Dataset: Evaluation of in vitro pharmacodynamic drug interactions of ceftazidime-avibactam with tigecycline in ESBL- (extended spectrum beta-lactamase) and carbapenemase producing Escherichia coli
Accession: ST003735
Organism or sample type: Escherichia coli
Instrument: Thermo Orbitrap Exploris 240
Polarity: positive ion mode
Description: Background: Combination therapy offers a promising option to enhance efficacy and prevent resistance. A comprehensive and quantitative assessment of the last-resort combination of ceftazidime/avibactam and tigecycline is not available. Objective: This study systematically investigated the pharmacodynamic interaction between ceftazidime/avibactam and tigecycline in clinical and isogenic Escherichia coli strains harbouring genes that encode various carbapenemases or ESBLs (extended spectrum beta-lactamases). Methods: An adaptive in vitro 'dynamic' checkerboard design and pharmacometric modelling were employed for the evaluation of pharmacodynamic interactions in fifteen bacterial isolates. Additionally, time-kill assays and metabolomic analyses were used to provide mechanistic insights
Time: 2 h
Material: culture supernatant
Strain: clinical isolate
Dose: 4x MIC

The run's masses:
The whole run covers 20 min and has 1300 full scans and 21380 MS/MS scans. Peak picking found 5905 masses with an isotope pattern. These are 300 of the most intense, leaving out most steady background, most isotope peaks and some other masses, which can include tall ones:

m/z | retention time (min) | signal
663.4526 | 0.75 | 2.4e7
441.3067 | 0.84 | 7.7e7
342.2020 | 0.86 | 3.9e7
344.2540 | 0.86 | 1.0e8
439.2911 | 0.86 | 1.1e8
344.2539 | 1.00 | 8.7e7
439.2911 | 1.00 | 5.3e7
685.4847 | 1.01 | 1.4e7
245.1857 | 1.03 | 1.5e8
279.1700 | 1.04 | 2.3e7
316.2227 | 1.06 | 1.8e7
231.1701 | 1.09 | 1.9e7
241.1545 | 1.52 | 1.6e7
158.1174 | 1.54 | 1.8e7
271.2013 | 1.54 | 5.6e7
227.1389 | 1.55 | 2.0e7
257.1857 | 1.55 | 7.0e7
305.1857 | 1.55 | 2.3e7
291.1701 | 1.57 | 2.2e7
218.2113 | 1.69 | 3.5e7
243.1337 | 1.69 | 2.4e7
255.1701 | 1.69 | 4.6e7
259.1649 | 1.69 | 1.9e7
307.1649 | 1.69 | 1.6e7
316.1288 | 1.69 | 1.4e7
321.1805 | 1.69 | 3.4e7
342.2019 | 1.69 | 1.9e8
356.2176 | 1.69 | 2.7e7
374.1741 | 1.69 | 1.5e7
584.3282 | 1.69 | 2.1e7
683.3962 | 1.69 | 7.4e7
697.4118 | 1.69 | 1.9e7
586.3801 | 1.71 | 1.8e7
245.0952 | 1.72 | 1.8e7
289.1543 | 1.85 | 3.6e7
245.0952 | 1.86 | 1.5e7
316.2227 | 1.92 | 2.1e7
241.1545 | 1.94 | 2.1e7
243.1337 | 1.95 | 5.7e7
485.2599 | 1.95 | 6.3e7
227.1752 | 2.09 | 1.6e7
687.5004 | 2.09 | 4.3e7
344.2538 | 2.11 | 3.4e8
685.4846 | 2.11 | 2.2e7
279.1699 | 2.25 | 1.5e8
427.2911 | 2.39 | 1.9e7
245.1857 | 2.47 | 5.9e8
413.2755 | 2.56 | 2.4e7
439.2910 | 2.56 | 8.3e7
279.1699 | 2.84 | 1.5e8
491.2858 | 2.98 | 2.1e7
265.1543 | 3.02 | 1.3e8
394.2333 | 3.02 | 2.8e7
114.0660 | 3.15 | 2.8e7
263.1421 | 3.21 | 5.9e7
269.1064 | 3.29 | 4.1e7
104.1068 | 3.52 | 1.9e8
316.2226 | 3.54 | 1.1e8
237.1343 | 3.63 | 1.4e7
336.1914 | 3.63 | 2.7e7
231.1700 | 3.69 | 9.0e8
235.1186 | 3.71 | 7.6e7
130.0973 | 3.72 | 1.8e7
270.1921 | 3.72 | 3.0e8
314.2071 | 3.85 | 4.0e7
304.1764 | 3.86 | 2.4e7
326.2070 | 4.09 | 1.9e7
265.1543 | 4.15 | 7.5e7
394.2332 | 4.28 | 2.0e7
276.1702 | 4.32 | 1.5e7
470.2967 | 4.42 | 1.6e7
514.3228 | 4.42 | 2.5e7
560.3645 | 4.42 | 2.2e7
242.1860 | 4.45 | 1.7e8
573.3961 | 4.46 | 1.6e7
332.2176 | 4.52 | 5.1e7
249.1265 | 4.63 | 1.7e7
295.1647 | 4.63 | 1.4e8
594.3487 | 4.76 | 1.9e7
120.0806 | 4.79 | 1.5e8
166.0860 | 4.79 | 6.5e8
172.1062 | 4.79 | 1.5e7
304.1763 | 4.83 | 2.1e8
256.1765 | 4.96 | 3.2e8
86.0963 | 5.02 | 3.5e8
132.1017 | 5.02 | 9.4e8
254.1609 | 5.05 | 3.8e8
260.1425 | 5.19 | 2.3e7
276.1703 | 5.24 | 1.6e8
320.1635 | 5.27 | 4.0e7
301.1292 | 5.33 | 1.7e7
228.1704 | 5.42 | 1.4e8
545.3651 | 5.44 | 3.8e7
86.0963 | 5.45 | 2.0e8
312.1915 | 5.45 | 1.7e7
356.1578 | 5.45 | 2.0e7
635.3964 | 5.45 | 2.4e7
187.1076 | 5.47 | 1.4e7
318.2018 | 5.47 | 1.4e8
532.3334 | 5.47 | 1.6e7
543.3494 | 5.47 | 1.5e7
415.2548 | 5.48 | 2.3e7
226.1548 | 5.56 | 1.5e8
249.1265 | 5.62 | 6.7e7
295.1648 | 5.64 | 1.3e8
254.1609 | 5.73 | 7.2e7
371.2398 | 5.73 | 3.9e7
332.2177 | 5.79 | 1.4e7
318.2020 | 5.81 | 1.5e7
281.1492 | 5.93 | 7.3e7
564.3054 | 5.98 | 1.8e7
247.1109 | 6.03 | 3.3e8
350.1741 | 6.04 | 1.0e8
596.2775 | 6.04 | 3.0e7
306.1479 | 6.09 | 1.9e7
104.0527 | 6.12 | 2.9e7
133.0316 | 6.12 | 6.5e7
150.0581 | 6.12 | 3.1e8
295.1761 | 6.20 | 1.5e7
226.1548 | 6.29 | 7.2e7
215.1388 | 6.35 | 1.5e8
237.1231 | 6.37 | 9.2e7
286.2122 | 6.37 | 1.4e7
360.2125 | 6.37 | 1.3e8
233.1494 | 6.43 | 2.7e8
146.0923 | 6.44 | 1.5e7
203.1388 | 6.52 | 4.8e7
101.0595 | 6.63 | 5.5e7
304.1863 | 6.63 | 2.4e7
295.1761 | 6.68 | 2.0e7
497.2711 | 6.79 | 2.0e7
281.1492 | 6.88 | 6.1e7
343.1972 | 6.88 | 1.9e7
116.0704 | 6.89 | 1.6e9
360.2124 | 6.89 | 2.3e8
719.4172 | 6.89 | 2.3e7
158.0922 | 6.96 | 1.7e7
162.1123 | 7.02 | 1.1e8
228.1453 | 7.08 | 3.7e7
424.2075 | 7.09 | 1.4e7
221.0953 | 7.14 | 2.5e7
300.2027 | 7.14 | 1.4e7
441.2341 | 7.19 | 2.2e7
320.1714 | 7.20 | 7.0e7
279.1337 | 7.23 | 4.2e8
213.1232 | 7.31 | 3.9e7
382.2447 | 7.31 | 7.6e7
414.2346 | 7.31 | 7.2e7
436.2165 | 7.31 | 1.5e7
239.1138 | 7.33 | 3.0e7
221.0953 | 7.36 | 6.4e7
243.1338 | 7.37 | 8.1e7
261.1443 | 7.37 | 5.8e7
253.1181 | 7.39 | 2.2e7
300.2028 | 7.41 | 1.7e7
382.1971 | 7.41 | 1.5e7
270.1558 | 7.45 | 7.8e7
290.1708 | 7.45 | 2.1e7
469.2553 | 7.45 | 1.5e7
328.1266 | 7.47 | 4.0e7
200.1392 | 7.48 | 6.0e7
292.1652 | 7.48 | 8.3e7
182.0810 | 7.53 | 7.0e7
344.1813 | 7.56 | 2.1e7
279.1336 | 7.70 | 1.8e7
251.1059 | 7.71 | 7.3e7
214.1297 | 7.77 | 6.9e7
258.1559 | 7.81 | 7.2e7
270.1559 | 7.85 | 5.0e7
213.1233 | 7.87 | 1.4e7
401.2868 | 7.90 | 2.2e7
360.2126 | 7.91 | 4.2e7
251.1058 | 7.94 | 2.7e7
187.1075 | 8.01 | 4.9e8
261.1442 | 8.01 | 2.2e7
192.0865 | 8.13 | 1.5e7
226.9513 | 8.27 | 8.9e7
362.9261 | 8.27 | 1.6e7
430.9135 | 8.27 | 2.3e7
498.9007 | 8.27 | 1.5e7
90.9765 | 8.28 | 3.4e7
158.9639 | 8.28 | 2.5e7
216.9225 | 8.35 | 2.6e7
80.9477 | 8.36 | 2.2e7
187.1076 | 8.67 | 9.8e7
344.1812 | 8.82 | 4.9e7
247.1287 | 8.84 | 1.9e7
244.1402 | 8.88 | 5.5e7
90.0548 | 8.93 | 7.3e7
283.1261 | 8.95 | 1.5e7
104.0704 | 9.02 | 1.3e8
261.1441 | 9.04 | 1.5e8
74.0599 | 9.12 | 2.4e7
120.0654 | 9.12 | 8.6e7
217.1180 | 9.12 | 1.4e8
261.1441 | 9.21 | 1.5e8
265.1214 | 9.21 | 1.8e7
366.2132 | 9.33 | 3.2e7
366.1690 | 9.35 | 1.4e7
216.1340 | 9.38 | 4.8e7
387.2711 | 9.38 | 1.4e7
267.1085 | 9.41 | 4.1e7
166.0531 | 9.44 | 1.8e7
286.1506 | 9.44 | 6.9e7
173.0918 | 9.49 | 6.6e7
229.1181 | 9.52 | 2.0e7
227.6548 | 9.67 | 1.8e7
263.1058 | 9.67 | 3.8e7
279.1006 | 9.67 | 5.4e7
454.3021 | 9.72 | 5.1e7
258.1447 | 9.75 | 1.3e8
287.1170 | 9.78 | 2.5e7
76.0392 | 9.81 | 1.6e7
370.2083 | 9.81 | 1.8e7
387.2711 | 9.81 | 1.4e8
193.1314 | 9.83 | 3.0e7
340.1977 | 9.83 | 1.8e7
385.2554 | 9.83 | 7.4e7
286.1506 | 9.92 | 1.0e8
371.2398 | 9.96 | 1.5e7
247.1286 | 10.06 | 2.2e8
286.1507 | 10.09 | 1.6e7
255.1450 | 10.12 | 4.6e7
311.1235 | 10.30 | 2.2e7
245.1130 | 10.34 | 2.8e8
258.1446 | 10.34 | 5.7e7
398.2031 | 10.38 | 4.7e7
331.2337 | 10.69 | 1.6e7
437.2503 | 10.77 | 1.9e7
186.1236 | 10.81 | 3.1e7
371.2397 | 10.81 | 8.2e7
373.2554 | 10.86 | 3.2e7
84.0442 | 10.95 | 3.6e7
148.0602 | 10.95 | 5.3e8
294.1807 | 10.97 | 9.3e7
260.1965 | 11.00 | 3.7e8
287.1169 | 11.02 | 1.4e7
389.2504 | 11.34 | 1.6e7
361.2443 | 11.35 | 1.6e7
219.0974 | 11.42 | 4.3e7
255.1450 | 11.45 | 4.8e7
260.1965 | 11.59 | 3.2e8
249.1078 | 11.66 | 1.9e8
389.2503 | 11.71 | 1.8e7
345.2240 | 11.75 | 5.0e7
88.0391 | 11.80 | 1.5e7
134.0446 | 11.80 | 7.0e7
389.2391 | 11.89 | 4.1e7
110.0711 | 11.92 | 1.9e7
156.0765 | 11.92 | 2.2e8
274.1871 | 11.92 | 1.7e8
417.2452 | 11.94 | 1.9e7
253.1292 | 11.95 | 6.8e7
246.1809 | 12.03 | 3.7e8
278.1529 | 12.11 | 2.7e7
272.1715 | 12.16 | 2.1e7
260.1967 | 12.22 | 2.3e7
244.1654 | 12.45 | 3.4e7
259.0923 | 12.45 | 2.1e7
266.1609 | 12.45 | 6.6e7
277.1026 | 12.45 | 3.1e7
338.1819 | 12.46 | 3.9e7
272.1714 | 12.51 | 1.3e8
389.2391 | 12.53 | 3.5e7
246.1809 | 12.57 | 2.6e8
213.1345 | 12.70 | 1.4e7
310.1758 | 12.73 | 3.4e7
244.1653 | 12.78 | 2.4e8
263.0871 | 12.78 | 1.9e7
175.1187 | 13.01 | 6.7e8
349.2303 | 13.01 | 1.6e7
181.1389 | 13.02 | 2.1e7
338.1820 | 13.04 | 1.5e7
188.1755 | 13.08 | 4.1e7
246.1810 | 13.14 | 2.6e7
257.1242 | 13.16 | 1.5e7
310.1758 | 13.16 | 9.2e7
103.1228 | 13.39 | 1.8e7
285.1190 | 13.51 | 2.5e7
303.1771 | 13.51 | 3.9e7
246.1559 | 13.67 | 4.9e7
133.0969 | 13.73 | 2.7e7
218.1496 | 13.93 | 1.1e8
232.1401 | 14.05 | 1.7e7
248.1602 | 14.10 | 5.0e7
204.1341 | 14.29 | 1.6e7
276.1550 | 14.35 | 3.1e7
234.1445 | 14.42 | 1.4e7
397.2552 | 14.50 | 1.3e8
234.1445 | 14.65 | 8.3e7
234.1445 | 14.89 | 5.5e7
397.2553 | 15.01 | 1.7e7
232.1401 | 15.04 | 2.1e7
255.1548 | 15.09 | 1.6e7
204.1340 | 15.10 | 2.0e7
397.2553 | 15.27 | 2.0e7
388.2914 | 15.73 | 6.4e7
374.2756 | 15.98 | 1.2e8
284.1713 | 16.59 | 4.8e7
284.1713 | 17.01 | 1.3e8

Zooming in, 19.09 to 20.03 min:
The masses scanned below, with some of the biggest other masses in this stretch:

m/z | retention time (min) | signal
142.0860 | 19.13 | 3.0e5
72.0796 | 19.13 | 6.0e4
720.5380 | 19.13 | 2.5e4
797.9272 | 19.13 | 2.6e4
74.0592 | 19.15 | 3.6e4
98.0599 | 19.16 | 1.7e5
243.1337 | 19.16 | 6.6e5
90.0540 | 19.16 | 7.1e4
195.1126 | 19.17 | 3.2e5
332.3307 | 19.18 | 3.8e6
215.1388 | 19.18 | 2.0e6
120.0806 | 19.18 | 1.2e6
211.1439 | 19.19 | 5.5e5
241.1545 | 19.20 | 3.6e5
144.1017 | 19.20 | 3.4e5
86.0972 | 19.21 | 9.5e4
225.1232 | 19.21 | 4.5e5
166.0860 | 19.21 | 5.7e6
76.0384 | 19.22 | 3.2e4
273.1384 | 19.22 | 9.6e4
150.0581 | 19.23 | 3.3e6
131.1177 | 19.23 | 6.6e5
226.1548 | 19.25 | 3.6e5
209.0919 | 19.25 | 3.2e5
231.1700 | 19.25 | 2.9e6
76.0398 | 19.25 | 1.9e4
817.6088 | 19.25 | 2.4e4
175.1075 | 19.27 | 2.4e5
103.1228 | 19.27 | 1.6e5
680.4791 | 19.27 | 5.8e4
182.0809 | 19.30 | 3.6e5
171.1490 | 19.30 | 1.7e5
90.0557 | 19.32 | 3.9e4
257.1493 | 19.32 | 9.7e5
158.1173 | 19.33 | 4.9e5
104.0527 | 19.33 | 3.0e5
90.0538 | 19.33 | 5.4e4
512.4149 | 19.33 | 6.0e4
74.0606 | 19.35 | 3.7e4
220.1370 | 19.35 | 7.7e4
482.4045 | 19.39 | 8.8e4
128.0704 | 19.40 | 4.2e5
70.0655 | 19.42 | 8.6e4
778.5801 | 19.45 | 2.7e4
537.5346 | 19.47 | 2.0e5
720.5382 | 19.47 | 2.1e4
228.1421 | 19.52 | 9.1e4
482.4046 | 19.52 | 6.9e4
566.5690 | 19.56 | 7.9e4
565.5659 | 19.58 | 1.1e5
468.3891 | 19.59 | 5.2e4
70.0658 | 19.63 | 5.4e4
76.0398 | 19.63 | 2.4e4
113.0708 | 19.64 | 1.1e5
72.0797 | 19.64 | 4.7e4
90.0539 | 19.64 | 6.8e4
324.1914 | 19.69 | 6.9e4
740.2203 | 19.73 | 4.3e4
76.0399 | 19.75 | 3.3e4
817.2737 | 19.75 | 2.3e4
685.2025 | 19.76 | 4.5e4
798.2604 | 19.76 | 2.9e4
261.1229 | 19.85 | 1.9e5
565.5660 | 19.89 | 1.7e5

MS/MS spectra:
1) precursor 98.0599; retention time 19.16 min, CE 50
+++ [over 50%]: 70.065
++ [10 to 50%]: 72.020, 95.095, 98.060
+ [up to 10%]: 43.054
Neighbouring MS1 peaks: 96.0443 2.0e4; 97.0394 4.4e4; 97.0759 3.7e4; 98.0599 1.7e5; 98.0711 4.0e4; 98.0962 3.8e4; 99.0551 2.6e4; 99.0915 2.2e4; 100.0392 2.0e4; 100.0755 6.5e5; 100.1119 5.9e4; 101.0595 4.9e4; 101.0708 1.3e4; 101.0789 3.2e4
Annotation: Ion formula C5H8NO+; adduct and structure open. Estimated probability 1.00.
Chance of each structure for C5H9NO2 [M+H-H2O]+: Proline, O=C(O)C1CCCN1 (14%); something else (86%)
Peak assignments: 43.054 = C3H7+ (C2HNO lost); 70.065 = C4H8N+ (CO lost); 98.060 = C5H8NO+ precursor

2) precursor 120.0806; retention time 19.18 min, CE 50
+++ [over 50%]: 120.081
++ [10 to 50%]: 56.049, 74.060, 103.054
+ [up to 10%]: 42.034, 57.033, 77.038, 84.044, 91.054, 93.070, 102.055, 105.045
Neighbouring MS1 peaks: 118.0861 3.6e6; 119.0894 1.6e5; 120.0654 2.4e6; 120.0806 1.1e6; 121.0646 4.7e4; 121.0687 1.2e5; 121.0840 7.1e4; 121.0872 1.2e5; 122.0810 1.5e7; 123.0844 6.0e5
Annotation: Ion formula C8H10N+; adduct and structure open. Possibly formed in the source. Estimated probability 1.00.
Peak assignments: 56.049 = C3H6N+ (C5H4 lost); 91.054 = C7H7+ (CH3N lost); 93.070 = C7H9+ (HCN lost); 103.054 = C8H7+ (NH3 lost); 120.081 = C8H10N+ precursor

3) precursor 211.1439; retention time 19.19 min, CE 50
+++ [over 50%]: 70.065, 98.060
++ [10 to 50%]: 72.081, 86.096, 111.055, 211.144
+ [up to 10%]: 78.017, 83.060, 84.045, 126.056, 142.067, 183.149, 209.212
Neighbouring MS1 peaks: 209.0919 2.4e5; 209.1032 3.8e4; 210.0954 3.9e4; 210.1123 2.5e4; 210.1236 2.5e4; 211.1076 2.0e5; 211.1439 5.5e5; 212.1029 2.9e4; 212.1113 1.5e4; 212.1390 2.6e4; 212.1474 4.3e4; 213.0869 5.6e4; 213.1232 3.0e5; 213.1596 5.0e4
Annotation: Ion formula C11H19N2O2+; adduct and structure open. Estimated probability 1.00.
Peak assignments: 70.065 = C4H8N+; 72.081 = C4H10N+; 83.060 = C4H7N2+; 84.045 = C4H6NO+; 86.096 = C5H12N+; 98.060 = C5H8NO+; 111.055 = C5H7N2O+; 126.056 = C6H8NO2+ (C5H11N lost); 183.149 = C10H19N2O+ (CO lost); 211.144 = C11H19N2O2+ precursor

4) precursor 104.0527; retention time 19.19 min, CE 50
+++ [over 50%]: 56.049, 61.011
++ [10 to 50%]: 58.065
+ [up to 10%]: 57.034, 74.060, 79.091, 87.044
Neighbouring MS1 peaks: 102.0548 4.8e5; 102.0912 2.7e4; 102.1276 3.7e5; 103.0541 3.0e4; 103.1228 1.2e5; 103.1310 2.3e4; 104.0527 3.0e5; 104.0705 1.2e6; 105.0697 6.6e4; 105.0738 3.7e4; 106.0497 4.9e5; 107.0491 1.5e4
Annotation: C4H10NS+; most likely C4H9NS as [M+H]+. No structure assigned. Estimated probability 0.93.
Chance of each structure for C4H9NS [M+H]+: CSCCC=N (in silico) (17%); 1-(methylsulfanylmethyl)aziridine, CSCN1CC1 (10%); N-(methylsulfanylmethyl)ethenamine, C=CNCSC (5%); something else (68%)
Peak assignments: 56.049 = C3H6N+ (CH4S lost); 58.065 = C3H8N+ (CH2S lost); 61.011 = C2H5S+ (C2H5N lost)

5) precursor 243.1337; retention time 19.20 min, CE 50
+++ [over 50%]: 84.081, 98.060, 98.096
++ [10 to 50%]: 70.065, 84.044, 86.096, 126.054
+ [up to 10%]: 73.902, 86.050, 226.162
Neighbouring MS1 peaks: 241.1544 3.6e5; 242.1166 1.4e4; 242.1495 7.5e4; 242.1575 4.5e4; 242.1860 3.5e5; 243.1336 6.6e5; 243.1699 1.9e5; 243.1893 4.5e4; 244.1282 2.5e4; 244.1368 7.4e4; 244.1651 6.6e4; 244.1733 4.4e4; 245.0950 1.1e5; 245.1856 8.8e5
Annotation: Ion formula C11H19N2O4+; adduct and structure open. Estimated probability 0.99.
Peak assignments: 70.065 = C4H8N+; 84.044 = C4H6NO+; 84.081 = C5H10N+; 86.096 = C5H12N+; 98.060 = C5H8NO+; 98.096 = C6H12N+; 126.054 = C6H8NO2+

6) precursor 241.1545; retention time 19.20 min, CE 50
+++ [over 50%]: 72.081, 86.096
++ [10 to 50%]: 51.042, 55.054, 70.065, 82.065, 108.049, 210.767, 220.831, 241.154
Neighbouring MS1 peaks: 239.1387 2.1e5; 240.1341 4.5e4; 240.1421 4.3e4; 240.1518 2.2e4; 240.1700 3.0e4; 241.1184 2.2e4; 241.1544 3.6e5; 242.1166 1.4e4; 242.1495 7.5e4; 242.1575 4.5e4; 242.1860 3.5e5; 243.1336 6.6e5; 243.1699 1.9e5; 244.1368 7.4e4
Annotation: Ion formula C12H21N2O3+; adduct and structure open. Estimated probability 1.00. Class: Carboxylic acids and derivatives.
Peak assignments: 55.054 = C4H7+; 70.065 = C4H8N+; 72.081 = C4H10N+; 82.065 = C5H8N+; 86.096 = C5H12N+; 241.154 = C12H21N2O3+ precursor

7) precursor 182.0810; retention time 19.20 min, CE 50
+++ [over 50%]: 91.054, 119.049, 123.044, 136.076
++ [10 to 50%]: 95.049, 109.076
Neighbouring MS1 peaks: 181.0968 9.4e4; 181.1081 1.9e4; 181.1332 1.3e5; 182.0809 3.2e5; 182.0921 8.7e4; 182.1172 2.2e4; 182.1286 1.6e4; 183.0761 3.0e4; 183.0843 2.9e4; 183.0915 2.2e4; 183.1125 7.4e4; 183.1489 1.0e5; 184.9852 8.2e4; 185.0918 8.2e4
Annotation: Neutral formula C9H11NO3 ([M+H]+); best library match Tyrosine, SMILES NC(Cc1ccc(O)cc1)C(=O)O.
Peak assignments: 91.054 = C7H7+ benzyl/tropylium; 95.049 = C6H7O+ from *c1ccc(O)cc1; 119.049 = C8H7O+ (CH5NO2 lost); 123.044 = C7H7O2+ (C2H5NO lost); 136.076 = C8H10NO+ tyrosine immonium

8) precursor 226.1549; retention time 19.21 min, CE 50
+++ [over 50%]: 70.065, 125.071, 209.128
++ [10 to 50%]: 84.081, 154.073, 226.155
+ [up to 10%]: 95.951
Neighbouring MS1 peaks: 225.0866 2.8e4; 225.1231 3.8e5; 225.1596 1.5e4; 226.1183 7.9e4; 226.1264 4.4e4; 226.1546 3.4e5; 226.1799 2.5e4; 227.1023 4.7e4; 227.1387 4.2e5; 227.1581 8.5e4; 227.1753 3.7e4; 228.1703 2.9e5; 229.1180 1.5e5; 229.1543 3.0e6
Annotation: Ion formula C11H20N3O2+; adduct and structure open. Estimated probability 0.99. Class: Carboxylic acids and derivatives.
Peak assignments: 70.065 = C4H8N+; 84.081 = C5H10N+; 125.071 = C6H9N2O+; 154.073 = C7H10N2O2+•; 209.128 = C11H17N2O2+ (NH3 lost); 226.155 = C11H20N3O2+ precursor

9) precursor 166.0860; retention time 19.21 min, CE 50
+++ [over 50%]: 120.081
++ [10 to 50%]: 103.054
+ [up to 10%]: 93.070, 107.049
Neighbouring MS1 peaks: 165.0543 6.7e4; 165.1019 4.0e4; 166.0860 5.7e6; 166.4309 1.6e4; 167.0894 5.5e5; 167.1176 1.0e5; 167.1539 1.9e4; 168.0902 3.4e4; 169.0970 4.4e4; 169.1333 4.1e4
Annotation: C9H11NO2, seen as [M+H]+. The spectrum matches Phenylalanine, NC(Cc1ccccc1)C(=O)O (MSI level 2). Class: Organic acids and derivatives / Carboxylic acids and derivatives.
Peak assignments: 93.070 = C7H9+ (C2H3NO2 lost); 103.054 = C8H7+ (CH5NO2 lost); 107.049 = C7H7O+ (C2H5NO lost); 120.081 = C8H10N+ (CH2O2 lost)

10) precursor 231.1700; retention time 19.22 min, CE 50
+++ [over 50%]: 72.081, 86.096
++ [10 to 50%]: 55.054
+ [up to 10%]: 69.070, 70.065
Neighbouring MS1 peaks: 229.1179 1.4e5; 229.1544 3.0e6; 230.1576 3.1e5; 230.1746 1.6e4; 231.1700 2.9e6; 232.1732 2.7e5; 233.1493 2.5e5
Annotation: [M+H]+ of ValylIsoleucine (C11H22N2O3); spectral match. CC(CC)C(NC(=O)C(N)C(C)C)C(=O)O Isomers are not excluded. Compound class: Carboxylic acids and derivatives.
Peak assignments: 55.054 = C4H7+; 70.065 = C4H8N+; 72.081 = C4H10N+; 86.096 = C5H12N+

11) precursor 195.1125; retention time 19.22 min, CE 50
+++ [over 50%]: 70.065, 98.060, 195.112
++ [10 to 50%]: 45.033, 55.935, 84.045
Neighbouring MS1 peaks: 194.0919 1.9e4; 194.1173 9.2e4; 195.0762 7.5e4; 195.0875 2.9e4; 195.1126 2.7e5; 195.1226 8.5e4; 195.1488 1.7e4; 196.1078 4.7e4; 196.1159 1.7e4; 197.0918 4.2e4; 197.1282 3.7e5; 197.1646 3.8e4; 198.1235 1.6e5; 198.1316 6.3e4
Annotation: Ion formula C10H15N2O2+; adduct and structure open. Estimated probability 0.99.
Peak assignments: 45.033 = C2H5O+; 70.065 = C4H8N+; 84.045 = C4H6NO+; 98.060 = C5H8NO+ (C5H7NO lost); 195.112 = C10H15N2O2+ precursor

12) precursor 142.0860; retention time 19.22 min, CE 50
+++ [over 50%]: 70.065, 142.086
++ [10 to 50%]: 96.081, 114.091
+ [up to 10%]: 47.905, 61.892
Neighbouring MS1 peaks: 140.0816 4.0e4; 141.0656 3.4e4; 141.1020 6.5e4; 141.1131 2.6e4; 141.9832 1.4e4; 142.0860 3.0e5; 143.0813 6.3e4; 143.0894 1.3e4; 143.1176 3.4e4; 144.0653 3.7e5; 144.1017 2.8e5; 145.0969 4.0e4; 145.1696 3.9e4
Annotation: Ion formula C7H12NO2+; adduct and structure open. Estimated probability 1.00.
Peak assignments: 70.065 = C4H8N+ (C3H4O2 lost); 96.081 = C6H10N+ (CH2O2 lost); 114.091 = C6H12NO+ (CO lost); 142.086 = C7H12NO2+ precursor

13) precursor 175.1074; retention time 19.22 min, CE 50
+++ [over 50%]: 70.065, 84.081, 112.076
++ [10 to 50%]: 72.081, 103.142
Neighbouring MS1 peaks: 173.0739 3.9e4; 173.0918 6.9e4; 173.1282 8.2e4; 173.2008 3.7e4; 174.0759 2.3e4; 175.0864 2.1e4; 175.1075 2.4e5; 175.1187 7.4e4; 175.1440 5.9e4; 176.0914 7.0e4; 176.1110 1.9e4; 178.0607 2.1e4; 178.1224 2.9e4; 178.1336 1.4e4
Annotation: Ion formula C7H15N2O3+; adduct and structure open. Estimated probability 0.99.
Chance of each structure for C7H14N2O3 [M+H]+: N-epsilon-Formyl-L-lysine, NC(CCCCNC=O)C(=O)O (20%); something else (80%)
Peak assignments: 70.065 = C4H8N+; 72.081 = C4H10N+; 84.081 = C5H10N+ (C2H5NO3 lost); 112.076 = C6H10NO+ (CH5NO2 lost)

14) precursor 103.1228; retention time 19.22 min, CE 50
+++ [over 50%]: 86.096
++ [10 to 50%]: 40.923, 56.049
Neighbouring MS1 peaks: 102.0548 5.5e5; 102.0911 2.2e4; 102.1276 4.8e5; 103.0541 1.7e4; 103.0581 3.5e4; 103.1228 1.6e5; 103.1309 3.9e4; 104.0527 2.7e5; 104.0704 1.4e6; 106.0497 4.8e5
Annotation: C5H15N2+; most likely C5H14N2 as [M+H]+. No structure assigned. Estimated probability 0.93. Class: Organonitrogen compounds.
Chance of each structure for C5H14N2 [M+H]+: Cadaverine, NCCCCCN (34%); Dimethylaminopropylamine, CN(C)CCCN (6%); N-Isopropylethylenediamine, CC(C)NCCN (5%); something else (55%)
Peak assignments: 56.049 = C3H6N+; 86.096 = C5H12N+ (NH3 lost)

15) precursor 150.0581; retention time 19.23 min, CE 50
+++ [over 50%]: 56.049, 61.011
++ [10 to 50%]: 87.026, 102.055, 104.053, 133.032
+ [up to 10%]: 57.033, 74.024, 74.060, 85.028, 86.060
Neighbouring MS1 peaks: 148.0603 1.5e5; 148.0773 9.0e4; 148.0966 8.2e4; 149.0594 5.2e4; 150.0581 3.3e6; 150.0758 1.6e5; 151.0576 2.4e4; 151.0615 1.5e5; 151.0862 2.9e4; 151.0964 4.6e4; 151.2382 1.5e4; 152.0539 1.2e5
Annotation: Methionine, C5H11NO2S, [M+H]+, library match (level 2). SMILES O=C(O)C(N)CCSC.
Peak assignments: 56.049 = C3H6N+ (C2H6O2S lost); 57.033 = C3H5O+ (C2H7NOS lost); 61.011 = C2H5S+ (C3H7NO2 lost); 74.024 = C2H4NO2+ (C3H8S lost); 74.060 = C3H8NO+ (C2H4OS lost); 85.028 = C4H5O2+; 87.026 = C4H7S+ (CH5NO2 lost); 102.055 = C4H8NO2+ (CH4S lost); 104.053 = C4H10NS+ (CH2O2 lost); 133.032 = C5H9O2S+ (NH3 lost)

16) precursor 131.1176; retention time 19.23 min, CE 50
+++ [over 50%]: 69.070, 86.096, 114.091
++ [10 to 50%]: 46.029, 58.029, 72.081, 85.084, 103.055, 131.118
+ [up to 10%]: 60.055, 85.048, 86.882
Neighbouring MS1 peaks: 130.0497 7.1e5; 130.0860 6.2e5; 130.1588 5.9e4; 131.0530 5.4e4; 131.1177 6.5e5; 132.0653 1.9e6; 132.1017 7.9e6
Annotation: C6H15N2O+; most likely C6H14N2O as [M+H]+. No structure assigned. Estimated probability 0.97.
Chance of each structure for C6H14N2O [M+H]+: N-(5-aminopentyl)formamide, NCCCCCNC=O (45%); something else (55%)
Peak assignments: 46.029 = CH4NO+ (C5H11N lost); 58.029 = C2H4NO+ (C4H11N lost); 69.070 = C5H9+ (CH6N2O lost); 72.081 = C4H10N+ (C2H5NO lost); 86.096 = C5H12N+ (CH3NO lost); 114.091 = C6H12NO+ (NH3 lost); 131.118 = C6H15N2O+ precursor

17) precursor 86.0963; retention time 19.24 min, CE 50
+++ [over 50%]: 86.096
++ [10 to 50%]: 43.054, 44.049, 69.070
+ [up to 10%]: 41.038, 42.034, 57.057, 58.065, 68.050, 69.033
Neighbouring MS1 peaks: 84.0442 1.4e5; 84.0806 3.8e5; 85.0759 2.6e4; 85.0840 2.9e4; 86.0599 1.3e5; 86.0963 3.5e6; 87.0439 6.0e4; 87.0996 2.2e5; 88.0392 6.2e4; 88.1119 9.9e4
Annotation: Ion formula C5H12N+; adduct and structure open. Estimated probability 1.00.
Peak assignments: 41.038 = C3H5+ (C2H7N lost); 42.034 = C2H4N+ (C3H8 lost); 43.054 = C3H7+ (C2H5N lost); 44.049 = C2H6N+ (C3H6 lost); 69.070 = C5H9+ (NH3 lost); 86.096 = C5H12N+ precursor

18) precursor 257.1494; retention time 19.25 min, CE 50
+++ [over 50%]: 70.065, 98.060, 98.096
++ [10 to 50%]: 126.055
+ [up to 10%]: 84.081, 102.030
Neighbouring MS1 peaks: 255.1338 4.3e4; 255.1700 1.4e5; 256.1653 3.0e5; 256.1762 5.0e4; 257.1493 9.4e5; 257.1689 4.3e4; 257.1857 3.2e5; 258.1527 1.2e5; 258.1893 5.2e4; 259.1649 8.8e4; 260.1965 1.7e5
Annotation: Ion formula C12H21N2O4+; adduct and structure open. Estimated probability 0.90.
Chance of each structure for C12H20N2O4 [M+H]+: CCC(C)C(NC(=O)C1CCCN1C=O)C(=O)O (in silico) (6%); CC(C)CC(NC(=O)C1CCCN1C=O)C(=O)O (in silico) (4%); something else (90%)
Peak assignments: 70.065 = C4H8N+; 84.081 = C5H10N+; 98.060 = C5H8NO+; 98.096 = C6H12N+; 126.055 = C6H8NO2+

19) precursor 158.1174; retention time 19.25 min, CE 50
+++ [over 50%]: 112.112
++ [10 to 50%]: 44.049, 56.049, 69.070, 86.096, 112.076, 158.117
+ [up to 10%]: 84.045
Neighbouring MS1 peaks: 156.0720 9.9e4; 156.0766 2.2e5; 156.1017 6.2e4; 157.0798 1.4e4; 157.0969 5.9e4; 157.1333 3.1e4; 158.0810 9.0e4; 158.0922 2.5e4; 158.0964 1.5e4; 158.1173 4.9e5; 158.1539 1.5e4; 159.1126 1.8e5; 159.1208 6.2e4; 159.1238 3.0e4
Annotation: C8H16NO2+; most likely C8H15NO2 as [M+H]+. No structure assigned. Estimated probability 0.85.
Chance of each structure for C8H15NO2 [M+H]+: 2-(ethenylamino)-4-methylpentanoic acid, C=CNC(CC(C)C)C(=O)O (19%); 2-methyl-4-(2-methylpropyl)-1,3-oxazolidin-5-one, CC(C)CC1NC(C)OC1=O (9%); 2-(pentylideneamino)propanoic acid, CCCCC=NC(C)C(=O)O (6%); C=CNC(C(=O)O)C(C)CC (in silico) (5%); something else (61%)
Peak assignments: 44.049 = C2H6N+; 56.049 = C3H6N+; 69.070 = C5H9+ (C3H7NO2 lost); 84.045 = C4H6NO+ (C4H10O lost); 86.096 = C5H12N+ (C3H4O2 lost); 112.076 = C6H10NO+ (C2H6O lost); 112.112 = C7H14N+ (CH2O2 lost); 158.117 = C8H16NO2+ precursor

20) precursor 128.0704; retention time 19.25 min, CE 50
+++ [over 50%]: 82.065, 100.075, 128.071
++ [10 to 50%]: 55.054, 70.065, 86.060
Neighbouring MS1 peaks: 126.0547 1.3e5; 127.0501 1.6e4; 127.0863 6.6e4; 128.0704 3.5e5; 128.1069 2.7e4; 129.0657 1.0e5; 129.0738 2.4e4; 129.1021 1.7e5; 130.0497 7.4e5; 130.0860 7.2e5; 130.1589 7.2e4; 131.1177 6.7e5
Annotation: C6H10NO2+; most likely C6H9NO2 as [M+H]+. No structure assigned. Estimated probability 0.84.
Peak assignments: 55.054 = C4H7+ (C2H3NO2 lost); 70.065 = C4H8N+ (C2H2O2 lost); 82.065 = C5H8N+ (CH2O2 lost); 86.060 = C4H8NO+ (C2H2O lost); 100.075 = C5H10NO+ (CO lost); 128.071 = C6H10NO2+ precursor

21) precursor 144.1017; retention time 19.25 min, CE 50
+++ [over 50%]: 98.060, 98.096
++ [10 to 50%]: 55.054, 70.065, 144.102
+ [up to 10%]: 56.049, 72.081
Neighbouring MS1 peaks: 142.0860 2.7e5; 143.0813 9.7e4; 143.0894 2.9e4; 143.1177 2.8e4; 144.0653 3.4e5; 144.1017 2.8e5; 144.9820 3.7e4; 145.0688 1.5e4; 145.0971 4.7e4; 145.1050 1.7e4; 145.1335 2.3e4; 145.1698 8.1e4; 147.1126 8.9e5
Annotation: Ion formula C7H14NO2+; adduct and structure open. Estimated probability 1.00.
Peak assignments: 55.054 = C4H7+ (C3H7NO2 lost); 56.049 = C3H6N+ (C4H8O2 lost); 70.065 = C4H8N+ (C3H6O2 lost); 72.081 = C4H10N+ (C3H4O2 lost); 98.060 = C5H8NO+ (C2H6O lost); 98.096 = C6H12N+ (CH2O2 lost); 144.102 = C7H14NO2+ precursor

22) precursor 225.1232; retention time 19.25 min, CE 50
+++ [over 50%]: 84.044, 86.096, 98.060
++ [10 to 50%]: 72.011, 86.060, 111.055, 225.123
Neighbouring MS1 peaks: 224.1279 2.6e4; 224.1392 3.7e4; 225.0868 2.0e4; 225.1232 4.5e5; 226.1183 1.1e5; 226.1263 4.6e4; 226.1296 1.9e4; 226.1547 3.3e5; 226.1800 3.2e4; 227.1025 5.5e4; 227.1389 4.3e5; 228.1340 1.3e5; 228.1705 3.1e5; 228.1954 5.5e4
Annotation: Ion formula C11H17N2O3+; adduct and structure open. Estimated probability 0.99.
Peak assignments: 84.044 = C4H6NO+; 86.060 = C4H8NO+; 86.096 = C5H12N+; 98.060 = C5H8NO+; 111.055 = C5H7N2O+; 225.123 = C11H17N2O3+ precursor

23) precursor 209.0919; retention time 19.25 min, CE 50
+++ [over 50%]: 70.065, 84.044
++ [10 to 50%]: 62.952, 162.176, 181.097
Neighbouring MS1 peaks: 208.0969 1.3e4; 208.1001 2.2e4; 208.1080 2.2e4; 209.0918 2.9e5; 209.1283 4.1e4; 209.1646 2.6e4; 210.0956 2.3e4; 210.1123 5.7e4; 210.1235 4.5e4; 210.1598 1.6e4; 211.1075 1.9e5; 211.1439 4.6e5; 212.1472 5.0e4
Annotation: Ion formula C10H13N2O3+; adduct and structure open. Estimated probability 0.98. Class: Carboxylic acids and derivatives.
Chance of each structure for C10H14N2O4 [M+H-H2O]+: PyroGlu-Pro, O=C1CCC(C(=O)N2CCCC2C(=O)O)N1 (15%); something else (85%)
Peak assignments: 70.065 = C4H8N+; 84.044 = C4H6NO+; 181.097 = C9H13N2O2+ (CO lost)

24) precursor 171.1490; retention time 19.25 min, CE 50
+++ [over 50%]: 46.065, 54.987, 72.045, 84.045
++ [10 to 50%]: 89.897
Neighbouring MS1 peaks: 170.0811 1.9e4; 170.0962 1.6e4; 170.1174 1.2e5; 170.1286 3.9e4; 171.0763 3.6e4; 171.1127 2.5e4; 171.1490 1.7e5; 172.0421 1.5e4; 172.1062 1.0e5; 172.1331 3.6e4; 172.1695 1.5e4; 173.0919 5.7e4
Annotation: C9H19N2O+; most likely C9H18N2O as [M+H]+. No structure assigned. Estimated probability 0.91.
Peak assignments: 46.065 = C2H8N+; 72.045 = C3H6NO+ (C6H13N lost); 84.045 = C4H6NO+ (C5H13N lost)

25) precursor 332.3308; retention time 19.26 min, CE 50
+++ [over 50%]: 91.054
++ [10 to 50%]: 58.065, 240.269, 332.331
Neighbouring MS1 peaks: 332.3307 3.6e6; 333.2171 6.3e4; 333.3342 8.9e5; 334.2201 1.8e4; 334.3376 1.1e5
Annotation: [M]+ of C23H42N: Benzyl-dimethyl-tetradecylammonium, CCCCCCCCCCCCCC[N+](C)(C)Cc1ccccc1, or an isomer much like it. Estimated probability 0.97. Class: Benzene and substituted derivatives.
Peak assignments: 58.065 = C3H8N+; 91.054 = C7H7+; 240.269 = C16H34N+ (C7H8 lost); 332.331 = C23H42N+ precursor

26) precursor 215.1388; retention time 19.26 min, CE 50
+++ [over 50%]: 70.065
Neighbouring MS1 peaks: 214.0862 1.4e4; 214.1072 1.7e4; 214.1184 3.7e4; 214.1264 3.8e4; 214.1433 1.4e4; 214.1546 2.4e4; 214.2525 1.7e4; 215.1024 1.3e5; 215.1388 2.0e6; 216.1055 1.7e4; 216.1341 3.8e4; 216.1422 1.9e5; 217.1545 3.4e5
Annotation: C10H19N2O3+; most likely C10H18N2O3 as [M+H]+. No structure assigned. Estimated probability 0.98.
Chance of each structure for C10H18N2O3 [M+H]+: H-Pro-Val-OH, CC(C)C(NC(=O)C1CCCN1)C(=O)O (26%); something else (74%)
Peak assignments: 70.065 = C4H8N+

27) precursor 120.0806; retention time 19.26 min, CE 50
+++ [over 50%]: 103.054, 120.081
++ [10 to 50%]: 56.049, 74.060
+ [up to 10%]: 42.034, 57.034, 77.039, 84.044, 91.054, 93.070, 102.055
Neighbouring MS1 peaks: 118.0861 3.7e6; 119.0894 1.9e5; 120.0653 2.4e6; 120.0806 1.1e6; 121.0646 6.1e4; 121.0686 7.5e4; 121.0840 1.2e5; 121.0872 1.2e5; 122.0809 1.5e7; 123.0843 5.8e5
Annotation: Ion formula C8H10N+; adduct and structure open. Possibly formed in the source. Estimated probability 1.00.
Peak assignments: 56.049 = C3H6N+ (C5H4 lost); 77.039 = C6H5+ (C2H5N lost); 91.054 = C7H7+ (CH3N lost); 93.070 = C7H9+ (HCN lost); 103.054 = C8H7+ (NH3 lost); 120.081 = C8H10N+ precursor

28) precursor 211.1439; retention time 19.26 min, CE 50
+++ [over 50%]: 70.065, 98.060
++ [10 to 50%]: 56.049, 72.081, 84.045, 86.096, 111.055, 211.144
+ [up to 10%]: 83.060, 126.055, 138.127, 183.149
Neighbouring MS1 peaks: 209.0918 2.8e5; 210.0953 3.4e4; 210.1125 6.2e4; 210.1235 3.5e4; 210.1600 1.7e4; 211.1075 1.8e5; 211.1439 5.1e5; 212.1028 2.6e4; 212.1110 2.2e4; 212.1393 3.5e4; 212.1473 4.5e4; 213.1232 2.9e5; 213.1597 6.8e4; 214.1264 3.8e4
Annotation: Ion formula C11H19N2O2+; adduct and structure open. Estimated probability 1.00. Class: Carboxylic acids and derivatives.
Peak assignments: 56.049 = C3H6N+; 70.065 = C4H8N+; 72.081 = C4H10N+; 83.060 = C4H7N2+; 84.045 = C4H6NO+; 86.096 = C5H12N+; 98.060 = C5H8NO+; 111.055 = C5H7N2O+; 126.055 = C6H8NO2+ (C5H11N lost); 138.127 = C9H16N+ (C2H3NO2 lost); 183.149 = C10H19N2O+ (CO lost); 211.144 = C11H19N2O2+ precursor

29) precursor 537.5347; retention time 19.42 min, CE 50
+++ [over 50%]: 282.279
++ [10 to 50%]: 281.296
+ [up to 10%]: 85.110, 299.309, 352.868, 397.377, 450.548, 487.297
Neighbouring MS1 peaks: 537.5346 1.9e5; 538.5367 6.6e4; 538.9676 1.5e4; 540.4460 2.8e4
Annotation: C34H69N2O2+; most likely C34H68N2O2 as [M+H]+. No structure assigned. Estimated probability 0.97. Class: Fatty Acyls.
Chance of each structure for C34H68N2O2 [M+H]+: N-[2-(hexadecanoylamino)ethyl]hexadecanamide, CCCCCCCCCCCCCCCC(=O)NCCNC(=O)CCCCCCCCCCCCCCC (55%); 2-hexyl-N-[2-(2-hexyldecanoylamino)ethyl]decanamide, CCCCCCCCC(CCCCCC)C(=O)NCCNC(=O)C(CCCCCC)CCCCCCCC (4%); something else (41%)
Peak assignments: 281.296 = C18H37N2+; 282.279 = C18H36NO+

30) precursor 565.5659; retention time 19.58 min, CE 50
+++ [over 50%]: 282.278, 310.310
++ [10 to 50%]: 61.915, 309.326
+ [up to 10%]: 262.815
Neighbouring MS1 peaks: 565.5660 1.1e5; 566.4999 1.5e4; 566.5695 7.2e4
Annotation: C36H73N2O2+; most likely C36H72N2O2 as [M+H]+. No structure assigned. Estimated probability 0.99.
Peak assignments: 282.278 = C18H36NO+; 309.326 = C20H41N2+; 310.310 = C20H40NO+

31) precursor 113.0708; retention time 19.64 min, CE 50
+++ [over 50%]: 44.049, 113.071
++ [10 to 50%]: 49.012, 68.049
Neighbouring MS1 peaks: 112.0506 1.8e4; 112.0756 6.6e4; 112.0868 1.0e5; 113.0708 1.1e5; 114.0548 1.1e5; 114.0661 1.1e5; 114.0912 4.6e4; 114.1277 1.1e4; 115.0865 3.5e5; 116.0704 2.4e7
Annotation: C5H9N2O+; most likely C5H8N2O as [M+H]+. No structure assigned. Estimated probability 0.79.
Peak assignments: 44.049 = C2H6N+ (C3H3NO lost); 68.049 = C4H6N+ (CH3NO lost); 113.071 = C5H9N2O+ precursor

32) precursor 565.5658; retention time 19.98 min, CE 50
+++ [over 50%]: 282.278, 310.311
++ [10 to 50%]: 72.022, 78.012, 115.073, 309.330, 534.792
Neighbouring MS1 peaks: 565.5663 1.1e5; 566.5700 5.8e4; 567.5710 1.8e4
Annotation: C36H73N2O2+; most likely C36H72N2O2 as [M+H]+. No structure assigned. Estimated probability 0.97.
Peak assignments: 282.278 = C18H36NO+; 310.311 = C20H40NO+

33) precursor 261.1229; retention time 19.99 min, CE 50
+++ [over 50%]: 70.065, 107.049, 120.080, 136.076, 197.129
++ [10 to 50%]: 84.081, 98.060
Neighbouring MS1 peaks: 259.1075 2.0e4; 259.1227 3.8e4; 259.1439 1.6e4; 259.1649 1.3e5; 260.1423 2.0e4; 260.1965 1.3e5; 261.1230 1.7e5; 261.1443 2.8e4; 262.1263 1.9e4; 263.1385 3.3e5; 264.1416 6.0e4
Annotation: [M+H]+ of C14H16N2O3: cyclo(tyrosyl-prolyl), O=C1NC(Cc2ccc(O)cc2)C(=O)N2CCCC12, or an isomer much like it. Estimated probability 0.95.
Peak assignments: 70.065 = C4H8N+; 84.081 = C5H10N+; 98.060 = C5H8NO+; 107.049 = C7H7O+; 120.080 = C8H10N+; 136.076 = C8H10NO+

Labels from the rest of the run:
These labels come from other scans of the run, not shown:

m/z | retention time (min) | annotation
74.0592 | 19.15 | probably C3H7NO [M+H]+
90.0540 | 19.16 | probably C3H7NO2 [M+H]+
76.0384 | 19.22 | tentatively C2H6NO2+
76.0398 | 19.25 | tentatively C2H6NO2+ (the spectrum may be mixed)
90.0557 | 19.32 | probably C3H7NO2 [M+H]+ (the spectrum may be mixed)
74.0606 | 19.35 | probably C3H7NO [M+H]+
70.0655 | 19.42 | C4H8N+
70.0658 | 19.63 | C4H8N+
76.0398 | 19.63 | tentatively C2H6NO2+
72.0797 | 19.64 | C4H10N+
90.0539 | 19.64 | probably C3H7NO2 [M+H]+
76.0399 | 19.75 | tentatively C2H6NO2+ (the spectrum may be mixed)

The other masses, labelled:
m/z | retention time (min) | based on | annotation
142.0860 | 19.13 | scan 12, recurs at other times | C7H12NO2+ (perhaps background, or a peak's tail)
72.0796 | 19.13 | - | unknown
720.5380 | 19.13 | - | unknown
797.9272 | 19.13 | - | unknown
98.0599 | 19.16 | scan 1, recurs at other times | C5H8NO+ (perhaps background, or a peak's tail)
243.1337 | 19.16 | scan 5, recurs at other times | C11H19N2O4+ (perhaps background, or a peak's tail)
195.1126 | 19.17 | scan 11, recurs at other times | C10H15N2O2+ (perhaps background, or a peak's tail)
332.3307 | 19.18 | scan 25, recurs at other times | Benzyl-dimethyl-tetradecylammonium or an isomer, C23H42N [M]+, usually a lab contaminant (perhaps background, or a peak's tail)
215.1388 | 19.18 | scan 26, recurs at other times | probably C10H18N2O3 [M+H]+ (perhaps background, or a peak's tail)
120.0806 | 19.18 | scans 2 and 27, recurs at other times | C8H10N+ (perhaps background, or a peak's tail)
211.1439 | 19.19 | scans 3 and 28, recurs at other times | C11H19N2O2+ (perhaps background, or a peak's tail)
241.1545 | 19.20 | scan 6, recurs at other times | C12H21N2O3+ (perhaps background, or a peak's tail)
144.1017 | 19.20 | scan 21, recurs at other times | C7H14NO2+ (perhaps background, or a peak's tail)
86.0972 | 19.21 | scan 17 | C5H12N+
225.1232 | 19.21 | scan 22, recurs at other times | C11H17N2O3+ (perhaps background, or a peak's tail)
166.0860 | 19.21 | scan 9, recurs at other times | putatively Phenylalanine, C9H11NO2 [M+H]+ (perhaps background, or a peak's tail)
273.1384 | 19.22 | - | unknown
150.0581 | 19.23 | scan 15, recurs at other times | putatively Methionine, C5H11NO2S [M+H]+ (perhaps background, or a peak's tail)
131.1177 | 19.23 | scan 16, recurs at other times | probably C6H14N2O [M+H]+ (perhaps background, or a peak's tail)
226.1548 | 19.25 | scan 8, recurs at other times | C11H20N3O2+ (perhaps background, or a peak's tail)
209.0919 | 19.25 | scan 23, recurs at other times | C10H13N2O3+ (perhaps background, or a peak's tail)
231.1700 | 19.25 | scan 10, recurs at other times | putatively ValylIsoleucine or an isomer, C11H22N2O3 [M+H]+ (perhaps background, or a peak's tail)
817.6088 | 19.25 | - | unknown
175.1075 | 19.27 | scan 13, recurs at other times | C7H15N2O3+ (perhaps background, or a peak's tail)
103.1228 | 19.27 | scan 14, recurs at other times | probably C5H14N2 [M+H]+ (perhaps background, or a peak's tail)
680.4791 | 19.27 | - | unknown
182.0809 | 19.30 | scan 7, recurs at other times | putatively Tyrosine, C9H11NO3 [M+H]+ (perhaps background, or a peak's tail)
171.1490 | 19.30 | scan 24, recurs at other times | probably C9H18N2O [M+H]+ (perhaps background, or a peak's tail)
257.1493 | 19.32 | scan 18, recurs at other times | C12H21N2O4+ (perhaps background, or a peak's tail)
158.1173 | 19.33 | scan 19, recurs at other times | probably C8H15NO2 [M+H]+ (perhaps background, or a peak's tail)
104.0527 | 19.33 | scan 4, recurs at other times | probably C4H9NS [M+H]+ (perhaps background, or a peak's tail)
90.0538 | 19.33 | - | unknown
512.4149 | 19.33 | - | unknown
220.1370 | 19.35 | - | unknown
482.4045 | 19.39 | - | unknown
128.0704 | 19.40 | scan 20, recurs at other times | probably C6H9NO2 [M+H]+ (perhaps background, or a peak's tail)
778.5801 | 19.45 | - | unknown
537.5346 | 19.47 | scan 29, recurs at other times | probably C34H68N2O2 [M+H]+ (perhaps background, or a peak's tail)
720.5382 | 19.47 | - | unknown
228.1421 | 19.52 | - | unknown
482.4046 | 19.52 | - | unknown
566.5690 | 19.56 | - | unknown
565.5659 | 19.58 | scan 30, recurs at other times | probably C36H72N2O2 [M+H]+ (perhaps background, or a peak's tail)
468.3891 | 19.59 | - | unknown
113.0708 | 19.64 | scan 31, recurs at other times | probably C5H8N2O [M+H]+ (perhaps background, or a peak's tail)
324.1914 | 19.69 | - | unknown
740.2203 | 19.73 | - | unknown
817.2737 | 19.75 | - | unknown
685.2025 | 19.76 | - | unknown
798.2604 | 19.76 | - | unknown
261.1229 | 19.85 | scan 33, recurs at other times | cyclo(tyrosyl-prolyl) or an isomer, C14H16N2O3 [M+H]+ (perhaps background, or a peak's tail)
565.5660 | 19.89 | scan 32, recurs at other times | probably C36H72N2O2 [M+H]+ (perhaps background, or a peak's tail)